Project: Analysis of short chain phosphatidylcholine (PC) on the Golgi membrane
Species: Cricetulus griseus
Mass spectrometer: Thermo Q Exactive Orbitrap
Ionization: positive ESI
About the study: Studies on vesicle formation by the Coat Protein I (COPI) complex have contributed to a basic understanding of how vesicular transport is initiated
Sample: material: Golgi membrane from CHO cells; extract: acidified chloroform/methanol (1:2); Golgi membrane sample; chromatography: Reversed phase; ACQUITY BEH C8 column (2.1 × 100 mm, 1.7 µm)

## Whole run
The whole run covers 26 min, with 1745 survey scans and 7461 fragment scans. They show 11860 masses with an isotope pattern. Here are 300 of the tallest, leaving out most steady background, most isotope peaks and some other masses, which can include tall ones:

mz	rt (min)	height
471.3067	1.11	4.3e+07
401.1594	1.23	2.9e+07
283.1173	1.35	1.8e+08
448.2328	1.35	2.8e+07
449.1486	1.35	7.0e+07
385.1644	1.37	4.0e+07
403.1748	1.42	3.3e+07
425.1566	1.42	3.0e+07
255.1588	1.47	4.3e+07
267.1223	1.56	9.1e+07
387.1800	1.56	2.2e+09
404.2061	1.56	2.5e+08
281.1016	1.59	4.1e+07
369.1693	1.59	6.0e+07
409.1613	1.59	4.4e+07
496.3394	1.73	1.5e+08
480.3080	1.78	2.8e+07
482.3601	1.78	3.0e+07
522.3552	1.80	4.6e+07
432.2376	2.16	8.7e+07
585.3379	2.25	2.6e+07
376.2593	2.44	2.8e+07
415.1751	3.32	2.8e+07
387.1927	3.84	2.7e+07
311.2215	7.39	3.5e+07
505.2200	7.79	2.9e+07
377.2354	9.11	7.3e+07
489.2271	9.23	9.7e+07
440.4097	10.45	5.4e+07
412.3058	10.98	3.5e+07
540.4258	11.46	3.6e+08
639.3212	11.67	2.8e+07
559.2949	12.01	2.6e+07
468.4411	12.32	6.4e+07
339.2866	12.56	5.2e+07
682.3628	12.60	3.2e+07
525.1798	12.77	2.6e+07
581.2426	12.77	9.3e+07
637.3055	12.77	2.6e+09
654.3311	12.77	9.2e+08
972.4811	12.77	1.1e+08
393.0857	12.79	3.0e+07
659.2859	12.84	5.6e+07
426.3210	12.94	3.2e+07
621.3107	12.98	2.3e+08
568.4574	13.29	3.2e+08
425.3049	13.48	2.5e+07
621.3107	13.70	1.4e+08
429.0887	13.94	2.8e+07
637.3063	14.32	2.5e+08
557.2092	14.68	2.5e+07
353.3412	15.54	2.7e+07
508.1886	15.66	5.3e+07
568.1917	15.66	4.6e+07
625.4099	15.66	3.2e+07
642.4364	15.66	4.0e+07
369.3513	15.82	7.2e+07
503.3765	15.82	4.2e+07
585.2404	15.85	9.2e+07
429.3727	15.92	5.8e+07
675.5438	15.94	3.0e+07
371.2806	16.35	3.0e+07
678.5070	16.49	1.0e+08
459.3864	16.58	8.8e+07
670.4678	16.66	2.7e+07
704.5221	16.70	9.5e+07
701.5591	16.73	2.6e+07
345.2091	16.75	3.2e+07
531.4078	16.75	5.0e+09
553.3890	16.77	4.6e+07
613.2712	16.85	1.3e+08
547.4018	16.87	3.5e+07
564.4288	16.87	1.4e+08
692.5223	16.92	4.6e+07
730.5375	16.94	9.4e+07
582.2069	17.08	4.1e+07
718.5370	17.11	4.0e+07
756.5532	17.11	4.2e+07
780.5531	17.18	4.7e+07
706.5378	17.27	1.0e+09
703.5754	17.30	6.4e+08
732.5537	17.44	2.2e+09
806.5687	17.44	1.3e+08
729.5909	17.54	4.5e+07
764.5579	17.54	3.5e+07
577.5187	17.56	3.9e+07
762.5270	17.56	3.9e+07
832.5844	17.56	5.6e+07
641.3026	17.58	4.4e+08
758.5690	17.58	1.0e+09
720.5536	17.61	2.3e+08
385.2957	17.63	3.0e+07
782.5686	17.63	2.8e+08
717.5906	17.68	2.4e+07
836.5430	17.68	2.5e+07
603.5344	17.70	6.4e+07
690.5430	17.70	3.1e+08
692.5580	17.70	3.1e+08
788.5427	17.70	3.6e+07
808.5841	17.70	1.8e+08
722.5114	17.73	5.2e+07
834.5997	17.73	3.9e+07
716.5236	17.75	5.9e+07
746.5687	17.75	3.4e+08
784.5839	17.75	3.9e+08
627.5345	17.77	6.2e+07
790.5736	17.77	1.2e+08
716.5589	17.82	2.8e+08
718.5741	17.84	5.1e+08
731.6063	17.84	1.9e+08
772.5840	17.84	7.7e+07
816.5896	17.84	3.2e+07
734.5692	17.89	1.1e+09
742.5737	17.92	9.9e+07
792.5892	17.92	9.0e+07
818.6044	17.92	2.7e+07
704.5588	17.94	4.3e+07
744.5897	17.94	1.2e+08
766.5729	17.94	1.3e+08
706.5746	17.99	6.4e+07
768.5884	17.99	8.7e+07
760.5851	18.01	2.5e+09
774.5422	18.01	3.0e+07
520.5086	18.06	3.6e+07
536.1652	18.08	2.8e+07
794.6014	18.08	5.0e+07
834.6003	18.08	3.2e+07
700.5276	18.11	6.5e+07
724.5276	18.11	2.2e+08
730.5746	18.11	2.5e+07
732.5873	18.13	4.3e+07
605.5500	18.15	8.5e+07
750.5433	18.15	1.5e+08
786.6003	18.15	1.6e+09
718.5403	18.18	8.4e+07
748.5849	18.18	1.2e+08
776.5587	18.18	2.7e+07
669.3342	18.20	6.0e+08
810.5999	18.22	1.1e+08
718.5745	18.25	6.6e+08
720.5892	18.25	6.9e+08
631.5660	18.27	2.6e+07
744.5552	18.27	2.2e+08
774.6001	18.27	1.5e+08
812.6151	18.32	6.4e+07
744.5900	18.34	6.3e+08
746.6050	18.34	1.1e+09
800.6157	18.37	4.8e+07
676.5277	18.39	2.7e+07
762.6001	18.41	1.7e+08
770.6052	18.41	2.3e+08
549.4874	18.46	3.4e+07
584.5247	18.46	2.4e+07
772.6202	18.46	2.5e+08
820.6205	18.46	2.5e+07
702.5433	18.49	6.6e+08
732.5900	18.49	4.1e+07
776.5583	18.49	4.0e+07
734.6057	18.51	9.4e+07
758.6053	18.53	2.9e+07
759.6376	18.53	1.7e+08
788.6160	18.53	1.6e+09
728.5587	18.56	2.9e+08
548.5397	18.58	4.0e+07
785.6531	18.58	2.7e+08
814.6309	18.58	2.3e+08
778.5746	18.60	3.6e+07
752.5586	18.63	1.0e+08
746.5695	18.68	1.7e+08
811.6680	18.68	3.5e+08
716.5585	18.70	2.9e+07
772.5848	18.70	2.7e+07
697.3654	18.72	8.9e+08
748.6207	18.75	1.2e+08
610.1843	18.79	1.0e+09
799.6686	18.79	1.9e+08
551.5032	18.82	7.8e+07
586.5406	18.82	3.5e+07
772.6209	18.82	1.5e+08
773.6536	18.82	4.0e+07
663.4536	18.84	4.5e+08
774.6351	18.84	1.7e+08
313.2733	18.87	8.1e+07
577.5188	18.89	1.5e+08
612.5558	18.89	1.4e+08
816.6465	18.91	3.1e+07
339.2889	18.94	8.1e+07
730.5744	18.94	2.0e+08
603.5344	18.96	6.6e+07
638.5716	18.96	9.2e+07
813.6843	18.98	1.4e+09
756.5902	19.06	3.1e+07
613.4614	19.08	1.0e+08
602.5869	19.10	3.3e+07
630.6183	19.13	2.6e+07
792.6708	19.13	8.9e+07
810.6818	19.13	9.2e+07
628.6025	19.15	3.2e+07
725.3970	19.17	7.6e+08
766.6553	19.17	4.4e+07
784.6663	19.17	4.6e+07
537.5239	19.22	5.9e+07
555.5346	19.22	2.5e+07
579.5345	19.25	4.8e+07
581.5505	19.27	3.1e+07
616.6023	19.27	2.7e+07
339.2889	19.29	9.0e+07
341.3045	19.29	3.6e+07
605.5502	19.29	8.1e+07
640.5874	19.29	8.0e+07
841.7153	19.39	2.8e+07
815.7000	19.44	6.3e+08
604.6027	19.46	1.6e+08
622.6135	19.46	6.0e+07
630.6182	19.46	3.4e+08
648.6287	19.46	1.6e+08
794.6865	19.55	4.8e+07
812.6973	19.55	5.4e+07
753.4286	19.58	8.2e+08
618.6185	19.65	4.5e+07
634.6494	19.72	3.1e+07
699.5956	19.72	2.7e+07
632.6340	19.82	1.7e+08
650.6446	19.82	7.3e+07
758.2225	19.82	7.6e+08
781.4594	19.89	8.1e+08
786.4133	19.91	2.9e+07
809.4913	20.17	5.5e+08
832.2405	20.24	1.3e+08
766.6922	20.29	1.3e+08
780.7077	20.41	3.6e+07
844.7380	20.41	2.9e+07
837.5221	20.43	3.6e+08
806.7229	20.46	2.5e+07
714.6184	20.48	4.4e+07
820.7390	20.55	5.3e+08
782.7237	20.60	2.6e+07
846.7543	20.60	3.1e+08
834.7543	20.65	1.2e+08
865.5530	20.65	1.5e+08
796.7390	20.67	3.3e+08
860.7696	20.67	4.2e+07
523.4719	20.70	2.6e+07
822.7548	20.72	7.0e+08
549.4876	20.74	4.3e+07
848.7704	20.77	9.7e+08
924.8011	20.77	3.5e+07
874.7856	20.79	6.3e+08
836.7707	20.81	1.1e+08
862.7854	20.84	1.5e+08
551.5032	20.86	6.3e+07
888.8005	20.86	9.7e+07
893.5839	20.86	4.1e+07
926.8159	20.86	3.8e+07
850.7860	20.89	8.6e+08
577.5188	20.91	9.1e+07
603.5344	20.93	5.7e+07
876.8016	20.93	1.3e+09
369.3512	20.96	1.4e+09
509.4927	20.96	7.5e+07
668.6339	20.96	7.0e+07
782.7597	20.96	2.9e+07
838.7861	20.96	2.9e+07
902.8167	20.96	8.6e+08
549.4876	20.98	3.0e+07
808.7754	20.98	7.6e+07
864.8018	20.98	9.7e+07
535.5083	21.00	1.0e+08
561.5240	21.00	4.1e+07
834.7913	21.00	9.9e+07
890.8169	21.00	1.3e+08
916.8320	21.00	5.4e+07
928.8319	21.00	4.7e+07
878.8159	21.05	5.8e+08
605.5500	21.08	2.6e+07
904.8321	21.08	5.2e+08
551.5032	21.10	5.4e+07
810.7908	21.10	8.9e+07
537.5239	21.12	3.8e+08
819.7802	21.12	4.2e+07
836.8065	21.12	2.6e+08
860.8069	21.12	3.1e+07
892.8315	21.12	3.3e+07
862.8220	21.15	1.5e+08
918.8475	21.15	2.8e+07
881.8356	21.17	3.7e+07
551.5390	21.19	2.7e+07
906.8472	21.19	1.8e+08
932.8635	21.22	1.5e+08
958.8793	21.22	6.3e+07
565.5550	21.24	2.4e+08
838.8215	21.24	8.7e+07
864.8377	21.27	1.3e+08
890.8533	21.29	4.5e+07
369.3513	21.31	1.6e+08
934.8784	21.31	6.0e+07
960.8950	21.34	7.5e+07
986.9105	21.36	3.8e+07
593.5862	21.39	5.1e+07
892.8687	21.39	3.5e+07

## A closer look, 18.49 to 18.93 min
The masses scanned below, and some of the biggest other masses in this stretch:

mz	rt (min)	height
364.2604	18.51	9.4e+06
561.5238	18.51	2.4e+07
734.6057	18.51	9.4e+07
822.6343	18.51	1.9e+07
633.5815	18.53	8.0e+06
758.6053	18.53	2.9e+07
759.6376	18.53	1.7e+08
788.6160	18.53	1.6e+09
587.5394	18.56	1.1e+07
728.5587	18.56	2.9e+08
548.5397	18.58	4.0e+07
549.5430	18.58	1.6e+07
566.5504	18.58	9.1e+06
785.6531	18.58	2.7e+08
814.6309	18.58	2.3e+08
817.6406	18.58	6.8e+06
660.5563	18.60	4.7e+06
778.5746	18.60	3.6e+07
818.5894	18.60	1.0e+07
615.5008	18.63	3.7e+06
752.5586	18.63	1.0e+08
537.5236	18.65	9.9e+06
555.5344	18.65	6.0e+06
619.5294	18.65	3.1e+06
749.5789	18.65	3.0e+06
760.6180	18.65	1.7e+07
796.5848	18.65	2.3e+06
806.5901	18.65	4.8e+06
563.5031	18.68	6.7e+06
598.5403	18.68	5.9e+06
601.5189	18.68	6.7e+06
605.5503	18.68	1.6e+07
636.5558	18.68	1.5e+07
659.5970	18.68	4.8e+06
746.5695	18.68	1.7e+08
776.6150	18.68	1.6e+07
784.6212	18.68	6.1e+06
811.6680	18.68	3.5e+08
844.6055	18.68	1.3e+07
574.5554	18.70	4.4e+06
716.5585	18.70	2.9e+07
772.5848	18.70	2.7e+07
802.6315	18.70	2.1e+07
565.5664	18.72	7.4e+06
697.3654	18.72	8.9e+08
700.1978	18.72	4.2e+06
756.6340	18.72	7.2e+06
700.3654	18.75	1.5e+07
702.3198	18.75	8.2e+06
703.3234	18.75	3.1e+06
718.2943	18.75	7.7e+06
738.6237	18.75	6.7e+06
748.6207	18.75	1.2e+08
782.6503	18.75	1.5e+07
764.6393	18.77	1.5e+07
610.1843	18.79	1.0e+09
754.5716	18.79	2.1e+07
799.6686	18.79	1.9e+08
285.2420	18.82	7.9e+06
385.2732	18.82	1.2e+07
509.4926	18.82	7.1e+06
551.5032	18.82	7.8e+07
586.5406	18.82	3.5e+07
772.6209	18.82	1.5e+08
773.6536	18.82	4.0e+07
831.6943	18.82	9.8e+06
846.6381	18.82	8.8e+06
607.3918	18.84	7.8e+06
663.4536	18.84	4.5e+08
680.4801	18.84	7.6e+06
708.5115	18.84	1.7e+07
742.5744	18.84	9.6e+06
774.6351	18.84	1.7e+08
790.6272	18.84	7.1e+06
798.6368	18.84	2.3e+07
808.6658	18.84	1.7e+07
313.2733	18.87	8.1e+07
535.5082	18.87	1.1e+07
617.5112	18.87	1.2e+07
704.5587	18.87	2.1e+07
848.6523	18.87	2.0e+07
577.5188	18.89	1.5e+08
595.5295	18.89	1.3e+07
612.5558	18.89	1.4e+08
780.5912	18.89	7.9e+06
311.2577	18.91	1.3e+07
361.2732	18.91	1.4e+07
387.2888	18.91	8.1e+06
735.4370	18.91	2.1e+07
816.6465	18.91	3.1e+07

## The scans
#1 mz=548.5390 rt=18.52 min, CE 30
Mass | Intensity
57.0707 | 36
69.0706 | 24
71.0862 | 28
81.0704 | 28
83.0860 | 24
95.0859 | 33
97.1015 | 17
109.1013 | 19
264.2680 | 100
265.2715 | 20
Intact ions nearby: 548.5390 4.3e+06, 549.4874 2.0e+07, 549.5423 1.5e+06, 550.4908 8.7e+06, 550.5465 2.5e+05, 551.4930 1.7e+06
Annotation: The fragments point to ceramide: Cer 18:1;O2/18:0, C36H71NO3, [M+H-H2O]+.
Fragment ions:
  57.0707 C4H9+
  69.0706 C5H9+
  71.0862 C5H11+
  81.0704 C6H9+
  83.0860 C6H11+
  95.0859 C7H11+
  97.1015 C7H13+
  109.1013 C8H13+

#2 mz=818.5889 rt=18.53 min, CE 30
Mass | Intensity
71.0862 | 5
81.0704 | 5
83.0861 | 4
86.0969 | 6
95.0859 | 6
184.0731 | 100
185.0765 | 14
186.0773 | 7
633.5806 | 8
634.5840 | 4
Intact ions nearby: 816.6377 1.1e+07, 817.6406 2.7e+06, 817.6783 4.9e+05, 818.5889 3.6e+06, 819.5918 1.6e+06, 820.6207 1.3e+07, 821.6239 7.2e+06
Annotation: Ion formula probably C44H85NO10P+.
Fragment ions:
  71.0862 C5H11+
  81.0704 C6H9+
  83.0861 C6H11+
  86.0969 C5H12N+
  95.0859 C7H11+
  184.0731 C5H15NO4P+
  633.5806 C41H77O4+ loss of C3H8NO6P

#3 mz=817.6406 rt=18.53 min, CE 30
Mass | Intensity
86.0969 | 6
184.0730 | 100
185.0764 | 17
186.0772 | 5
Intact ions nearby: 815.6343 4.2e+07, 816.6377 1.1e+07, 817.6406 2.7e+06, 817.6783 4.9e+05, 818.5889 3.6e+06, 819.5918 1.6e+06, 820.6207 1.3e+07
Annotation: A weak lead: PC 35:0, C43H86NO8P, [M+CH3CN+H]+. This ion alone may not settle the call.
Fragment ions:
  86.0969 C5H12N+
  184.0730 C5H15NO4P+

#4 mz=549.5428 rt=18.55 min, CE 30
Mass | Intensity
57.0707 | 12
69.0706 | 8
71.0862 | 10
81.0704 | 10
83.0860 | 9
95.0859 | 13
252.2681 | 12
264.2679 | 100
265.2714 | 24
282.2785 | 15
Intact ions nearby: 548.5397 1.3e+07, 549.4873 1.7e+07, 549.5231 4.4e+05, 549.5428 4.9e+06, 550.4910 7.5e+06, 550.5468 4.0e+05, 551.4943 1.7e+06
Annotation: Ion formula C36H70NO2+; adduct and structure open. The selected precursor is its M+1 isotope peak. The spectrum may be mixed.

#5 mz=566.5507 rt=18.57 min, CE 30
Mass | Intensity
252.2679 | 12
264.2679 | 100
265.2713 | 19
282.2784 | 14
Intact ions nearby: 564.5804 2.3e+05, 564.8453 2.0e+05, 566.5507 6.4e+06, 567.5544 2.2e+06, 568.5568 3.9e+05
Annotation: ceramide; Cer 18:1;O2/18:0; C36H71NO3; [M+H]+. Double-bond positions are not determined.

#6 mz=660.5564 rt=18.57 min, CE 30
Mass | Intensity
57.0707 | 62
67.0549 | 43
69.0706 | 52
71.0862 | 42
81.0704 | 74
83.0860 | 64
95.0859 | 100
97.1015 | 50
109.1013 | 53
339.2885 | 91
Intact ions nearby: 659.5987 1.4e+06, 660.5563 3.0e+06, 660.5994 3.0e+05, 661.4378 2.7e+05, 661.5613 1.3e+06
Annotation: Ion C41H74NO5+, likely [M+NH4]+ of C41H70O5; structure open. Class: Glycerolipids.
Fragment ions:
  57.0707 C4H9+
  67.0549 C5H7+
  69.0706 C5H9+
  71.0862 C5H11+
  81.0704 C6H9+
  83.0860 C6H11+
  95.0859 C7H11+
  97.1015 C7H13+
  109.1013 C8H13+

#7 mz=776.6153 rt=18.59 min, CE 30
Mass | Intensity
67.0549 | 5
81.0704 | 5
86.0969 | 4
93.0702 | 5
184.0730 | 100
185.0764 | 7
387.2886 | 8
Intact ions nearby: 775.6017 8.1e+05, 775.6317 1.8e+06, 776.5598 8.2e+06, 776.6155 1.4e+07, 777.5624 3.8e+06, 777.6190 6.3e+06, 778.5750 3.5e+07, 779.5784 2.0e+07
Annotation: Level 3: PC 35:0 | C43H86NO8P | [M+H]+.
Fragment ions:
  67.0549 C5H7+
  81.0704 C6H9+
  86.0969 C5H12N+
  93.0702 C7H9+
  184.0730 C5H15NO4P+

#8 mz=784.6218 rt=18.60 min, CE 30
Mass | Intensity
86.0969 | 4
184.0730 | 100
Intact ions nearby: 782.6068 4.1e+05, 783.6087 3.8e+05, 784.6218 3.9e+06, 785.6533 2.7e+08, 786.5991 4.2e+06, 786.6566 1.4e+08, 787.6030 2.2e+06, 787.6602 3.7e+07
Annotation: Ion formula C45H87NO7P+; adduct and structure open. Class: Glycerophospholipids.
Fragment ions:
  86.0969 C5H12N+
  184.0730 C5H15NO4P+

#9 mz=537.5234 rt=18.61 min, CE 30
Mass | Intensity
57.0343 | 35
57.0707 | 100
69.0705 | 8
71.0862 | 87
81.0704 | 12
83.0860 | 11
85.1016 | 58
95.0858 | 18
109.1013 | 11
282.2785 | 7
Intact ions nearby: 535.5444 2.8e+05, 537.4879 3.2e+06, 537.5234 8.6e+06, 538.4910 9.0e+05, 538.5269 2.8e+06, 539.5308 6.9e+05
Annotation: Ion formula probably C35H69O3+.
Fragment ions:
  57.0343 C3H5O+
  57.0707 C4H9+
  69.0705 C5H9+
  71.0862 C5H11+
  81.0704 C6H9+
  83.0860 C6H11+
  85.1016 C6H13+
  95.0858 C7H11+
  109.1013 C8H13+

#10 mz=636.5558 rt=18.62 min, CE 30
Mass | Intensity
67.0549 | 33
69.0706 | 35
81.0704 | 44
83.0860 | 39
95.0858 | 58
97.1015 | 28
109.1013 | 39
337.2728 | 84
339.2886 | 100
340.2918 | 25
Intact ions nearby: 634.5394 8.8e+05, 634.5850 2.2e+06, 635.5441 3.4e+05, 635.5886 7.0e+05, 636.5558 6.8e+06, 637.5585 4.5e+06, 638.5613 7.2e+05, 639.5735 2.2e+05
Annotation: [M+NH4]+ of DG 18:1_18:2, C39H70O5 (rule-based lipid annotation).
Fragment ions:
  67.0549 C5H7+
  69.0706 C5H9+
  81.0704 C6H9+
  83.0860 C6H11+
  95.0858 C7H11+
  97.1015 C7H13+
  109.1013 C8H13+

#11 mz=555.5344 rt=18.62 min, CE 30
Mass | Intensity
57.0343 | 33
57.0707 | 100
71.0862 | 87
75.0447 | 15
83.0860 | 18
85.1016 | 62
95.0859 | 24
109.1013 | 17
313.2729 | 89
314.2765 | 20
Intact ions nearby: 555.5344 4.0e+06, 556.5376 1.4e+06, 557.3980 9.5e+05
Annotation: Ion formula C35H71O4+; adduct and structure open. Class: Glycerolipids.
Fragment ions:
  57.0343 C3H5O+
  57.0707 C4H9+
  71.0862 C5H11+
  75.0447 C3H7O2+
  83.0860 C6H11+
  85.1016 C6H13+
  95.0859 C7H11+
  109.1013 C8H13+

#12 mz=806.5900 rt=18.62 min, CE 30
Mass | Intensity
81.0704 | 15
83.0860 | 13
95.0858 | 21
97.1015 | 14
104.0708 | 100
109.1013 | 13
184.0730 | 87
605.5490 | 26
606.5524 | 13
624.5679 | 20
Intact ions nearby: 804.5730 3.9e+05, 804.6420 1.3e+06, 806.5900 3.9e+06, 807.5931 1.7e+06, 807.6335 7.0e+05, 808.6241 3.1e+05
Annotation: A weak lead: PS 37:0, C43H84NO10P, [M+H]+.
Fragment ions:
  81.0704 C6H9+
  83.0860 C6H11+
  95.0858 C7H11+
  97.1015 C7H13+
  104.0708 C4H10NO2+
  109.1013 C8H13+
  184.0730 C5H15NO4P+

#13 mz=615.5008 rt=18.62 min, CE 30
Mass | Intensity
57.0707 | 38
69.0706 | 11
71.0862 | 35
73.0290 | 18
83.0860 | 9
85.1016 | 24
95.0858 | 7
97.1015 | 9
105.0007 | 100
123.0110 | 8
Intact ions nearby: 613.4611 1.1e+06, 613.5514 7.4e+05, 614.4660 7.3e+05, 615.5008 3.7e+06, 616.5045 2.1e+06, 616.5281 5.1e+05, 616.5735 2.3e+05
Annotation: Ion C36H71O5S+, likely [M+H]+ of C36H70O5S; structure open. Class: Carboxylic acids and derivatives.
Fragment ions:
  57.0707 C4H9+
  69.0706 C5H9+
  71.0862 C5H11+
  73.0290 C3H5O2+
  83.0860 C6H11+
  85.1016 C6H13+
  95.0858 C7H11+
  97.1015 C7H13+
  105.0007 C3H5O2S+
  123.0110 C3H7O3S+

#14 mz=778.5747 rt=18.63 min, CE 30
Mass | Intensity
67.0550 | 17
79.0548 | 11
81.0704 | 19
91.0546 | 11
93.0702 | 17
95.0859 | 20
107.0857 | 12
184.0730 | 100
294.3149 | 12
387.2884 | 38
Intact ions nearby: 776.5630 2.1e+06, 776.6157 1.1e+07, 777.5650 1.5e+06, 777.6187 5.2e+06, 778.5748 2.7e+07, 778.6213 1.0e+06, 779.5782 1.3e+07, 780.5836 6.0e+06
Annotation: Ion formula probably C45H81NO7P+. Class: Glycerophospholipids.
Fragment ions:
  67.0550 C5H7+
  79.0548 C6H7+
  81.0704 C6H9+
  91.0546 C7H7+
  93.0702 C7H9+
  95.0859 C7H11+
  107.0857 C8H11+
  184.0730 C5H15NO4P+

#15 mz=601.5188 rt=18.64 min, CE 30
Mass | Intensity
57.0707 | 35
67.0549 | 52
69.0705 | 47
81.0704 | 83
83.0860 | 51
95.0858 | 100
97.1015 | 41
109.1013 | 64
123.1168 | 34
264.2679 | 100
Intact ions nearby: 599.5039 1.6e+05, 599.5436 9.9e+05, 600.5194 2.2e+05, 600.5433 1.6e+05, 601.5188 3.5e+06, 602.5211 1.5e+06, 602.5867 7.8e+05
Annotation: Ion formula C39H69O4+; adduct and structure open. Class: Glycerolipids.
Fragment ions:
  57.0707 C4H9+
  67.0549 C5H7+
  69.0705 C5H9+
  81.0704 C6H9+
  83.0860 C6H11+
  95.0858 C7H11+
  97.1015 C7H13+
  109.1013 C8H13+

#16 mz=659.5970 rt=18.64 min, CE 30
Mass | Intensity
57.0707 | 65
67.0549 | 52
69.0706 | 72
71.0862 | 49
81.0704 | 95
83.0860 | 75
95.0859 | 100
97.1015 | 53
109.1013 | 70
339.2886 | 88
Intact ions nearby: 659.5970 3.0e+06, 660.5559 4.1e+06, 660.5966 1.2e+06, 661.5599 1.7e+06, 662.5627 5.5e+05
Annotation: Ion C43H79O4+, likely [M+H-H2O]+ of C43H80O5; structure open. Class: Glycerolipids.
Fragment ions:
  57.0707 C4H9+
  67.0549 C5H7+
  69.0706 C5H9+
  71.0862 C5H11+
  81.0704 C6H9+
  83.0860 C6H11+
  95.0859 C7H11+
  97.1015 C7H13+
  109.1013 C8H13+

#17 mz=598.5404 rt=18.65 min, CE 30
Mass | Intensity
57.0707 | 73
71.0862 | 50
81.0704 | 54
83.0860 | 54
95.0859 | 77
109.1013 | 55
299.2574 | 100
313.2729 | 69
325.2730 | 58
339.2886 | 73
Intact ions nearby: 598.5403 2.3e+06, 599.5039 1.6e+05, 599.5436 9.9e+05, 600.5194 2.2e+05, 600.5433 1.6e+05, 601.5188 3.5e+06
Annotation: Lipid: DG 33:1 (C36H68O5, [M+NH4]+).
Fragment ions:
  57.0707 C4H9+
  71.0862 C5H11+
  81.0704 C6H9+
  83.0860 C6H11+
  95.0859 C7H11+
  109.1013 C8H13+

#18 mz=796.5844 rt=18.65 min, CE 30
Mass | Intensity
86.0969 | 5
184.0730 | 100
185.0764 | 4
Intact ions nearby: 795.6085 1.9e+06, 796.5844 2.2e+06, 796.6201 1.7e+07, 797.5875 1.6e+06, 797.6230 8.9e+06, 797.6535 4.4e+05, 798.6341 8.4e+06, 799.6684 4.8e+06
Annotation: Ion C45H83NO8P+, likely [M+H]+ of C45H82NO8P; structure open. Class: Glycerophospholipids.
Fragment ions:
  86.0969 C5H12N+
  184.0730 C5H15NO4P+

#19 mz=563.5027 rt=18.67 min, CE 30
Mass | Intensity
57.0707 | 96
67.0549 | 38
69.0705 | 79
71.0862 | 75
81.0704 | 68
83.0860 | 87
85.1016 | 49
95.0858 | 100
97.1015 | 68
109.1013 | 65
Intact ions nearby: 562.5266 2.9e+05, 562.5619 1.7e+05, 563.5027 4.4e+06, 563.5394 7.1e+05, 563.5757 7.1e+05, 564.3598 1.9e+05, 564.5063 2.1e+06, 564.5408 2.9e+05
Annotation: Elutes with scan 17, and together they fit one molecule, C36H68O5, as [M+NH4]+ there and [M+H-H2O]+ here. So this ion is probably C36H67O4+.
Fragment ions:
  57.0707 C4H9+
  67.0549 C5H7+
  69.0705 C5H9+
  71.0862 C5H11+
  81.0704 C6H9+
  83.0860 C6H11+
  85.1016 C6H13+
  95.0858 C7H11+
  97.1015 C7H13+
  109.1013 C8H13+

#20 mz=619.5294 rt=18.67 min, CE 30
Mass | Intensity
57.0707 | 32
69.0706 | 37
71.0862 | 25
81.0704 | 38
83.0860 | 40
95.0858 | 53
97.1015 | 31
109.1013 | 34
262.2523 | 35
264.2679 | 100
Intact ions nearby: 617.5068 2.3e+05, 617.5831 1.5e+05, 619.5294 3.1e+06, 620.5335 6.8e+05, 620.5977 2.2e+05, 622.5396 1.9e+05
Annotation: Appears at about the same time as scan 10, and together they fit one molecule, C39H70O5, as [M+NH4]+ there and [M+H]+ here. That would make the ion C39H71O5+.
Fragment ions:
  57.0707 C4H9+
  69.0706 C5H9+
  71.0862 C5H11+
  81.0704 C6H9+
  83.0860 C6H11+
  95.0858 C7H11+
  97.1015 C7H13+
  109.1013 C8H13+

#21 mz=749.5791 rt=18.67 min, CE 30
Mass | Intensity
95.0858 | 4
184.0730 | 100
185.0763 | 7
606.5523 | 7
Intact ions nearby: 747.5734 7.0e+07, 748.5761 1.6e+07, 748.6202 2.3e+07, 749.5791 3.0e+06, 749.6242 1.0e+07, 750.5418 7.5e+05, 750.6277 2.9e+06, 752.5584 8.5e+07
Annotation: Ranked ion formulas (unconfirmed): C40H82N2O8P+ 0.46. The spectrum may be mixed.

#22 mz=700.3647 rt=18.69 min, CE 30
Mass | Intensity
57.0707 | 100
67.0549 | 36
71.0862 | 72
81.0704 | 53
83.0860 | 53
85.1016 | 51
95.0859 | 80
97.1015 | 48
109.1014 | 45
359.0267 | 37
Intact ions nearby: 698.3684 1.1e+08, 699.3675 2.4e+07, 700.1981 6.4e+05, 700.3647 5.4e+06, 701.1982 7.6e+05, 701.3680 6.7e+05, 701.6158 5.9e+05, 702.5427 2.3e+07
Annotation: Small ions: 109.1014 C8H13+, 97.1015 C7H13+, 95.0859 C7H11+, 85.1016 C6H13+, 83.0860 C6H11+, 81.0704 C6H9+, 71.0862 C5H11+, 67.0549 C5H7+.

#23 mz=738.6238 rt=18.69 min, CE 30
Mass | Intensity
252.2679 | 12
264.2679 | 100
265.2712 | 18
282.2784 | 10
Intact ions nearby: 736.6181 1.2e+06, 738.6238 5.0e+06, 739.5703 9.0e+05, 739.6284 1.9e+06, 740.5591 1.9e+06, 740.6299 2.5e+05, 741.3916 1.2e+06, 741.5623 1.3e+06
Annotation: Ion formula probably C44H84NO7+.

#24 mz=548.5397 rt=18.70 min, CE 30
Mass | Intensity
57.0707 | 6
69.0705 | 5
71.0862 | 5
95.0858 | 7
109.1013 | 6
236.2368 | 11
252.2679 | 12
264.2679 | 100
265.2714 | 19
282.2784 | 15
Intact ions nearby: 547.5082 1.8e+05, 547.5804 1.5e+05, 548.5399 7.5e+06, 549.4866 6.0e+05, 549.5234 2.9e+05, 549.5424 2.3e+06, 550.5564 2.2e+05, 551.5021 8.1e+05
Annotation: Ion formula C36H70NO2+; adduct and structure open.

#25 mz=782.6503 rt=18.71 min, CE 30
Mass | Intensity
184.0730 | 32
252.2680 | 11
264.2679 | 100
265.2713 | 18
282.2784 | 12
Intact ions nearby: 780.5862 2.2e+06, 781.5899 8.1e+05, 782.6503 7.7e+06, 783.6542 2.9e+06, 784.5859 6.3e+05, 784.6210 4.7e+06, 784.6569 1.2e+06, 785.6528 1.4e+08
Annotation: The fragments point to hexosylceramide: HexCer 18:1;O2/22:1, C46H87NO8, [M+H]+. Double-bond positions are not determined.

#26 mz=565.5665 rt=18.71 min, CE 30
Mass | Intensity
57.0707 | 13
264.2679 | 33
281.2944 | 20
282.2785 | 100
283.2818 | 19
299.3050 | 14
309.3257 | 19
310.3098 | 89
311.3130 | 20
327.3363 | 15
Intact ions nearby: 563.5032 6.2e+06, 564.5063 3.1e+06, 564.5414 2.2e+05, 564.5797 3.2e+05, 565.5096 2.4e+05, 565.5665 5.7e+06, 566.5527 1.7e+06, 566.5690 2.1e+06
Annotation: Ion formula C36H73N2O2+; adduct and structure open.

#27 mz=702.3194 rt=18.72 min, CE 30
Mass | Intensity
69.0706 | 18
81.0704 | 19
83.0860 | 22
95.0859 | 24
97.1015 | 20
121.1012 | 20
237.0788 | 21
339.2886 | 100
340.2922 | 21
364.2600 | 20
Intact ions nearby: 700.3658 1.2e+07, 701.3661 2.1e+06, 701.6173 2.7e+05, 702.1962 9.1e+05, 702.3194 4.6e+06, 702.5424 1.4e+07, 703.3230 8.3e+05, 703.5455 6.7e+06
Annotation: Small ions: 121.1012 C9H13+, 97.1015 C7H13+, 95.0859 C7H11+, 83.0860 C6H11+, 81.0704 C6H9+, 69.0706 C5H9+. The spectrum may be mixed.

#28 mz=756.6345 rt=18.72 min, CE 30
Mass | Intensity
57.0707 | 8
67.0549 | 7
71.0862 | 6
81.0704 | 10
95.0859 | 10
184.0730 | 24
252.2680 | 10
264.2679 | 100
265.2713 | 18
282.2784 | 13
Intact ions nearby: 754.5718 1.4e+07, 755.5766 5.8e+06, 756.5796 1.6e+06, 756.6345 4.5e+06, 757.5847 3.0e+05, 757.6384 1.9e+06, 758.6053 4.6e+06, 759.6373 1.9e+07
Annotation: HexCer 18:1;O2/20:0, C44H85NO8, [M+H]+; hexosylceramide by its class-specific fragments. Double-bond positions are not determined.
Fragment ions:
  57.0707 C4H9+
  67.0549 C5H7+
  71.0862 C5H11+
  81.0704 C6H9+
  95.0859 C7H11+

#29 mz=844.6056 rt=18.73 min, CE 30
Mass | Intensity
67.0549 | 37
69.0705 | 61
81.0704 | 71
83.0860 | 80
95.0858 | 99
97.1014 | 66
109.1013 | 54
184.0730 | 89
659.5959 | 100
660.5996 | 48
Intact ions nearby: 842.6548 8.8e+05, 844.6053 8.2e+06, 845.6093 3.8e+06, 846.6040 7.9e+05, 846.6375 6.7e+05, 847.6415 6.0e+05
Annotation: Lipid: PS 40:2 (C46H86NO10P, [M+H]+).
Fragment ions:
  67.0549 C5H7+
  69.0705 C5H9+
  81.0704 C6H9+
  83.0860 C6H11+
  95.0858 C7H11+
  97.1014 C7H13+
  109.1013 C8H13+

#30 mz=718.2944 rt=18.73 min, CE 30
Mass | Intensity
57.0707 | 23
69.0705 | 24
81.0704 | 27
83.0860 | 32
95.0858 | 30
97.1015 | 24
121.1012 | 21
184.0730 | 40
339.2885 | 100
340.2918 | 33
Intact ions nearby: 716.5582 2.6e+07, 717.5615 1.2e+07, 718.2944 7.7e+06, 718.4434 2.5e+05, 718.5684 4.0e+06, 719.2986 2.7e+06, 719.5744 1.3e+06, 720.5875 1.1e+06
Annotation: Small ions: 121.1012 C9H13+, 97.1015 C7H13+, 95.0858 C7H11+, 83.0860 C6H11+, 81.0704 C6H9+, 69.0705 C5H9+. The spectrum may be mixed.

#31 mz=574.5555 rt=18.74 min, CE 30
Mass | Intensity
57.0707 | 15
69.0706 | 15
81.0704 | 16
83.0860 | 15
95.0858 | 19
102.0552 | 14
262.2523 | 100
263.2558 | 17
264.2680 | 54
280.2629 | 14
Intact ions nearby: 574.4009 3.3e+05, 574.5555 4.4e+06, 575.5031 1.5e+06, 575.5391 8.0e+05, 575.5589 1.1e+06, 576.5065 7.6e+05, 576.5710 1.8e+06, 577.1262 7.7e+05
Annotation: Cer 38:2;O2, C38H73NO3, [M+H-H2O]+; ceramide by its class-specific fragments. Only the total of carbons and double bonds is known.
Fragment ions:
  57.0707 C4H9+
  69.0706 C5H9+
  81.0704 C6H9+
  83.0860 C6H11+
  95.0858 C7H11+
  102.0552 C4H8NO2+

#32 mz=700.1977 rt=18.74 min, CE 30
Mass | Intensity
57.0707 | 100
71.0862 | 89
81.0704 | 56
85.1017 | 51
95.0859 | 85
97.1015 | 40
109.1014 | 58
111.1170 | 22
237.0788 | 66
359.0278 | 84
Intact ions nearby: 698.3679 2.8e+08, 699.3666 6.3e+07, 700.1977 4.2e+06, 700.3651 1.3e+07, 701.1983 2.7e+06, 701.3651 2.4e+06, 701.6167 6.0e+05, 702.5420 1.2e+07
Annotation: Small ions: 111.1170 C8H15+, 109.1014 C8H13+, 97.1015 C7H13+, 95.0859 C7H11+, 85.1017 C6H13+, 81.0704 C6H9+, 71.0862 C5H11+. The spectrum may be mixed.

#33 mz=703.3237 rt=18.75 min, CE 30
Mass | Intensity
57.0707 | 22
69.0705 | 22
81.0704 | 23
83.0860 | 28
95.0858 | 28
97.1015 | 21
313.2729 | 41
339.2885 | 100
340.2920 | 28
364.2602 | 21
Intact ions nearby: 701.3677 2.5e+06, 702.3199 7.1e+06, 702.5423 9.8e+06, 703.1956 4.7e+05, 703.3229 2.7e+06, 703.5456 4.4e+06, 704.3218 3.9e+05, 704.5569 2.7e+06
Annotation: Small ions: 97.1015 C7H13+, 95.0858 C7H11+, 83.0860 C6H11+, 81.0704 C6H9+, 69.0705 C5H9+. The spectrum may be mixed.

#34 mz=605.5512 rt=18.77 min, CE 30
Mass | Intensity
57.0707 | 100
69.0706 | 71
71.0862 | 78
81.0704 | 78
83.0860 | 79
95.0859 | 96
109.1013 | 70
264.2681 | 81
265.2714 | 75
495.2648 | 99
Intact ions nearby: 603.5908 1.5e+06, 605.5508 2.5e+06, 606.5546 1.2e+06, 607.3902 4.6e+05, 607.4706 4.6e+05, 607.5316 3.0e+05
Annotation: Ion C39H73O4+, likely [M+H-H2O]+ of C39H74O5; structure open. Class: Glycerolipids. This scan alone may not settle the call.
Fragment ions:
  57.0707 C4H9+
  69.0706 C5H9+
  71.0862 C5H11+
  81.0704 C6H9+
  83.0860 C6H11+
  95.0859 C7H11+
  109.1013 C8H13+

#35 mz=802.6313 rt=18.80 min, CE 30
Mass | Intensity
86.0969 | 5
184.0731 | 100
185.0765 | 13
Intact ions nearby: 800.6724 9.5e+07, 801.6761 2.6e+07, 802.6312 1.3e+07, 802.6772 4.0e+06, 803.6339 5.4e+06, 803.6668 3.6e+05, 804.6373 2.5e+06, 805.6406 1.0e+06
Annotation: PC 37:1, C45H88NO8P, [M+H]+; phosphatidylcholine by its class-specific fragments.
Fragment ions:
  86.0969 C5H12N+
  184.0731 C5H15NO4P+

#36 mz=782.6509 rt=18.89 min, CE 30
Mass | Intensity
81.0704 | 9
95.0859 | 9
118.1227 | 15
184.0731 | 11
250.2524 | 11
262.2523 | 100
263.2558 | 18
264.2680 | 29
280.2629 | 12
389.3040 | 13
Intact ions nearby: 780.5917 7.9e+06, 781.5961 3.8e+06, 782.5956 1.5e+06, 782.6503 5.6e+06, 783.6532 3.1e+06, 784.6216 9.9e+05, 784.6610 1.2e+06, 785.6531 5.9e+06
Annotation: Ion formula probably C46H88NO8+.

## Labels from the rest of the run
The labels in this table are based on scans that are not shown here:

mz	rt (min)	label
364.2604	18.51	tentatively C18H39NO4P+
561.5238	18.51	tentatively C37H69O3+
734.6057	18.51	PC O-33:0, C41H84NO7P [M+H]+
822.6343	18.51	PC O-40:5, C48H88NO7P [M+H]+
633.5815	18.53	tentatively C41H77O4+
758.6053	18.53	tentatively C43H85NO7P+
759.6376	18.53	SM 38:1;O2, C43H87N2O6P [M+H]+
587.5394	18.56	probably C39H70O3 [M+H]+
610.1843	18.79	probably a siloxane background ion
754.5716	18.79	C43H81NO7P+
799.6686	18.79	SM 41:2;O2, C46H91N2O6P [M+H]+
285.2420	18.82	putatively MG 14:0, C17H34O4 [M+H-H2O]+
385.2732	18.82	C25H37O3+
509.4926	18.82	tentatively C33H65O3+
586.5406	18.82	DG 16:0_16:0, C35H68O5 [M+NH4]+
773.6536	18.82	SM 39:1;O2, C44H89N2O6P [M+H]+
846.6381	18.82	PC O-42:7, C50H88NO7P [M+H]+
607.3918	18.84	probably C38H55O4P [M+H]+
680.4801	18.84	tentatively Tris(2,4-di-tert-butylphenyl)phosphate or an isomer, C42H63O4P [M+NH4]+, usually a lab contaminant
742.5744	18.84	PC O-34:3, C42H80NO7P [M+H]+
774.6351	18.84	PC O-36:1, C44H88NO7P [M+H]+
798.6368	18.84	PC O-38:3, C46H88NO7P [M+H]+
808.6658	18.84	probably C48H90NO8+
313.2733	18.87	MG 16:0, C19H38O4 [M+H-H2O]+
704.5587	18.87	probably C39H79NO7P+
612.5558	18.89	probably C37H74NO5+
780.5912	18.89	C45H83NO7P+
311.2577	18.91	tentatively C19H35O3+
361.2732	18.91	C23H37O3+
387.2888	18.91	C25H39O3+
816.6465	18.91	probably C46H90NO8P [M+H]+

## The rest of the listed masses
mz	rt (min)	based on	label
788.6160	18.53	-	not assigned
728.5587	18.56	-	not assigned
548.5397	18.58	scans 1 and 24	Cer 18:1;O2/18:0, C36H71NO3 [M+H-H2O]+
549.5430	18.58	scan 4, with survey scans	probably an isotope peak of 548.5397
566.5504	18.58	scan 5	Cer 18:1;O2/18:0, C36H71NO3 [M+H]+
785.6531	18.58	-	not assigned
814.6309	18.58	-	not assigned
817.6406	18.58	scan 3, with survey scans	probably an isotope peak of 814.6309, and not the ion that its scan alone suggests
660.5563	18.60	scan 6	probably C41H70O5 [M+NH4]+
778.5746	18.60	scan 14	tentatively C45H81NO7P+
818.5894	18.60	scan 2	tentatively C44H85NO10P+
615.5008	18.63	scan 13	probably C36H70O5S [M+H]+
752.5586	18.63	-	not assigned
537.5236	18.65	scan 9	tentatively C35H69O3+
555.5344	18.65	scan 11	C35H71O4+
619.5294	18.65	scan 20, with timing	probably [M+H]+ of the molecule that gives 636.5558 (DG 18:1_18:2)
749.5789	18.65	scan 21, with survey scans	probably an isotope peak of 746.5695
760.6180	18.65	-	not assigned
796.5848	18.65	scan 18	probably C45H82NO8P [M+H]+
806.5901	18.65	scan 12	tentatively PS 37:0, C43H84NO10P [M+H]+
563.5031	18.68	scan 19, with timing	probably [M+H-H2O]+ of the molecule that gives 598.5403 (DG 33:1)
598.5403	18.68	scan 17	DG 33:1, C36H68O5 [M+NH4]+
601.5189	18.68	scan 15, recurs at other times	C39H69O4+ (perhaps background, or a peak's tail)
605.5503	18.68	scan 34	probably C39H74O5 [M+H-H2O]+
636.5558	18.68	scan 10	DG 18:1_18:2, C39H70O5 [M+NH4]+
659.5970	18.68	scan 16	probably C43H80O5 [M+H-H2O]+
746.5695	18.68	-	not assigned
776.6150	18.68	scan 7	PC 35:0, C43H86NO8P [M+H]+
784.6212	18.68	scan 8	C45H87NO7P+
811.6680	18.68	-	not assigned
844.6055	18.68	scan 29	PS 40:2, C46H86NO10P [M+H]+
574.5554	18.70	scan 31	Cer 38:2;O2, C38H73NO3 [M+H-H2O]+
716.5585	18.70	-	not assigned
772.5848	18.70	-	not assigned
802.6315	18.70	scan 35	PC 37:1, C45H88NO8P [M+H]+
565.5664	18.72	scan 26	probably C36H73N2O2+
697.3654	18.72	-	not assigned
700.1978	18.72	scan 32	not assigned
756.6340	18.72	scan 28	HexCer 18:1;O2/20:0, C44H85NO8 [M+H]+
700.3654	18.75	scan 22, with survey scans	probably an isotope peak of 697.3654
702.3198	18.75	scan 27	not assigned
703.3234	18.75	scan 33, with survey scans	probably an isotope peak of 702.3198
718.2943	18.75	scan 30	not assigned
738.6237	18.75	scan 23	tentatively C44H84NO7+
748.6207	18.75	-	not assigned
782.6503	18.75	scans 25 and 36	HexCer 18:1;O2/22:1, C46H87NO8 [M+H]+
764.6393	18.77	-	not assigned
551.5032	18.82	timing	probably [M+H-H2O]+ of the molecule that gives 586.5406 (DG 16:0_16:0)
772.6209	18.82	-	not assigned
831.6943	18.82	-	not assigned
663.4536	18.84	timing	probably [M+H]+ of the molecule that gives 680.4801 (tentatively Tris(2,4-di-tert-butylphenyl)phosphate or an isomer), usually a lab contaminant
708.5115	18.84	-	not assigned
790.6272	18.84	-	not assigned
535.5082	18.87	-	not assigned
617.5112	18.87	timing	probably [M+Na]+ of the molecule that gives 612.5558 (C37H70O5)
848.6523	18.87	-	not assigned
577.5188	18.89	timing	probably [M+H-H2O]+ of the molecule that gives 612.5558 (C37H70O5)
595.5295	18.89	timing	probably [M+H]+ of the molecule that gives 612.5558 (C37H70O5)
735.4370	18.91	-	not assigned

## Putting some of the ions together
- At 18.68 min, 2 masses probably come from one molecule, DG 18:1_18:2 (C39H70O5): 636.5558 [M+NH4]+ and 619.5294 [M+H]+.
- At 18.68 min, 2 masses probably come from one molecule, DG 33:1 (C36H68O5): 598.5403 [M+NH4]+ and 563.5031 [M+H-H2O]+.
- At 18.82 min, 2 masses probably come from one molecule, DG 16:0_16:0 (C35H68O5): 586.5406 [M+NH4]+ and 551.5032 [M+H-H2O]+.
- At 18.84 min, 2 masses probably come from one molecule, tentatively Tris(2,4-di-tert-butylphenyl)phosphate or an isomer (C42H63O4P), usually a lab contaminant: 680.4801 [M+NH4]+ and 663.4536 [M+H]+.
- At 18.89 min, 4 masses probably come from one molecule, C37H70O5: 612.5558 [M+NH4]+, 595.5295 [M+H]+, 617.5112 [M+Na]+ and 577.5188 [M+H-H2O]+.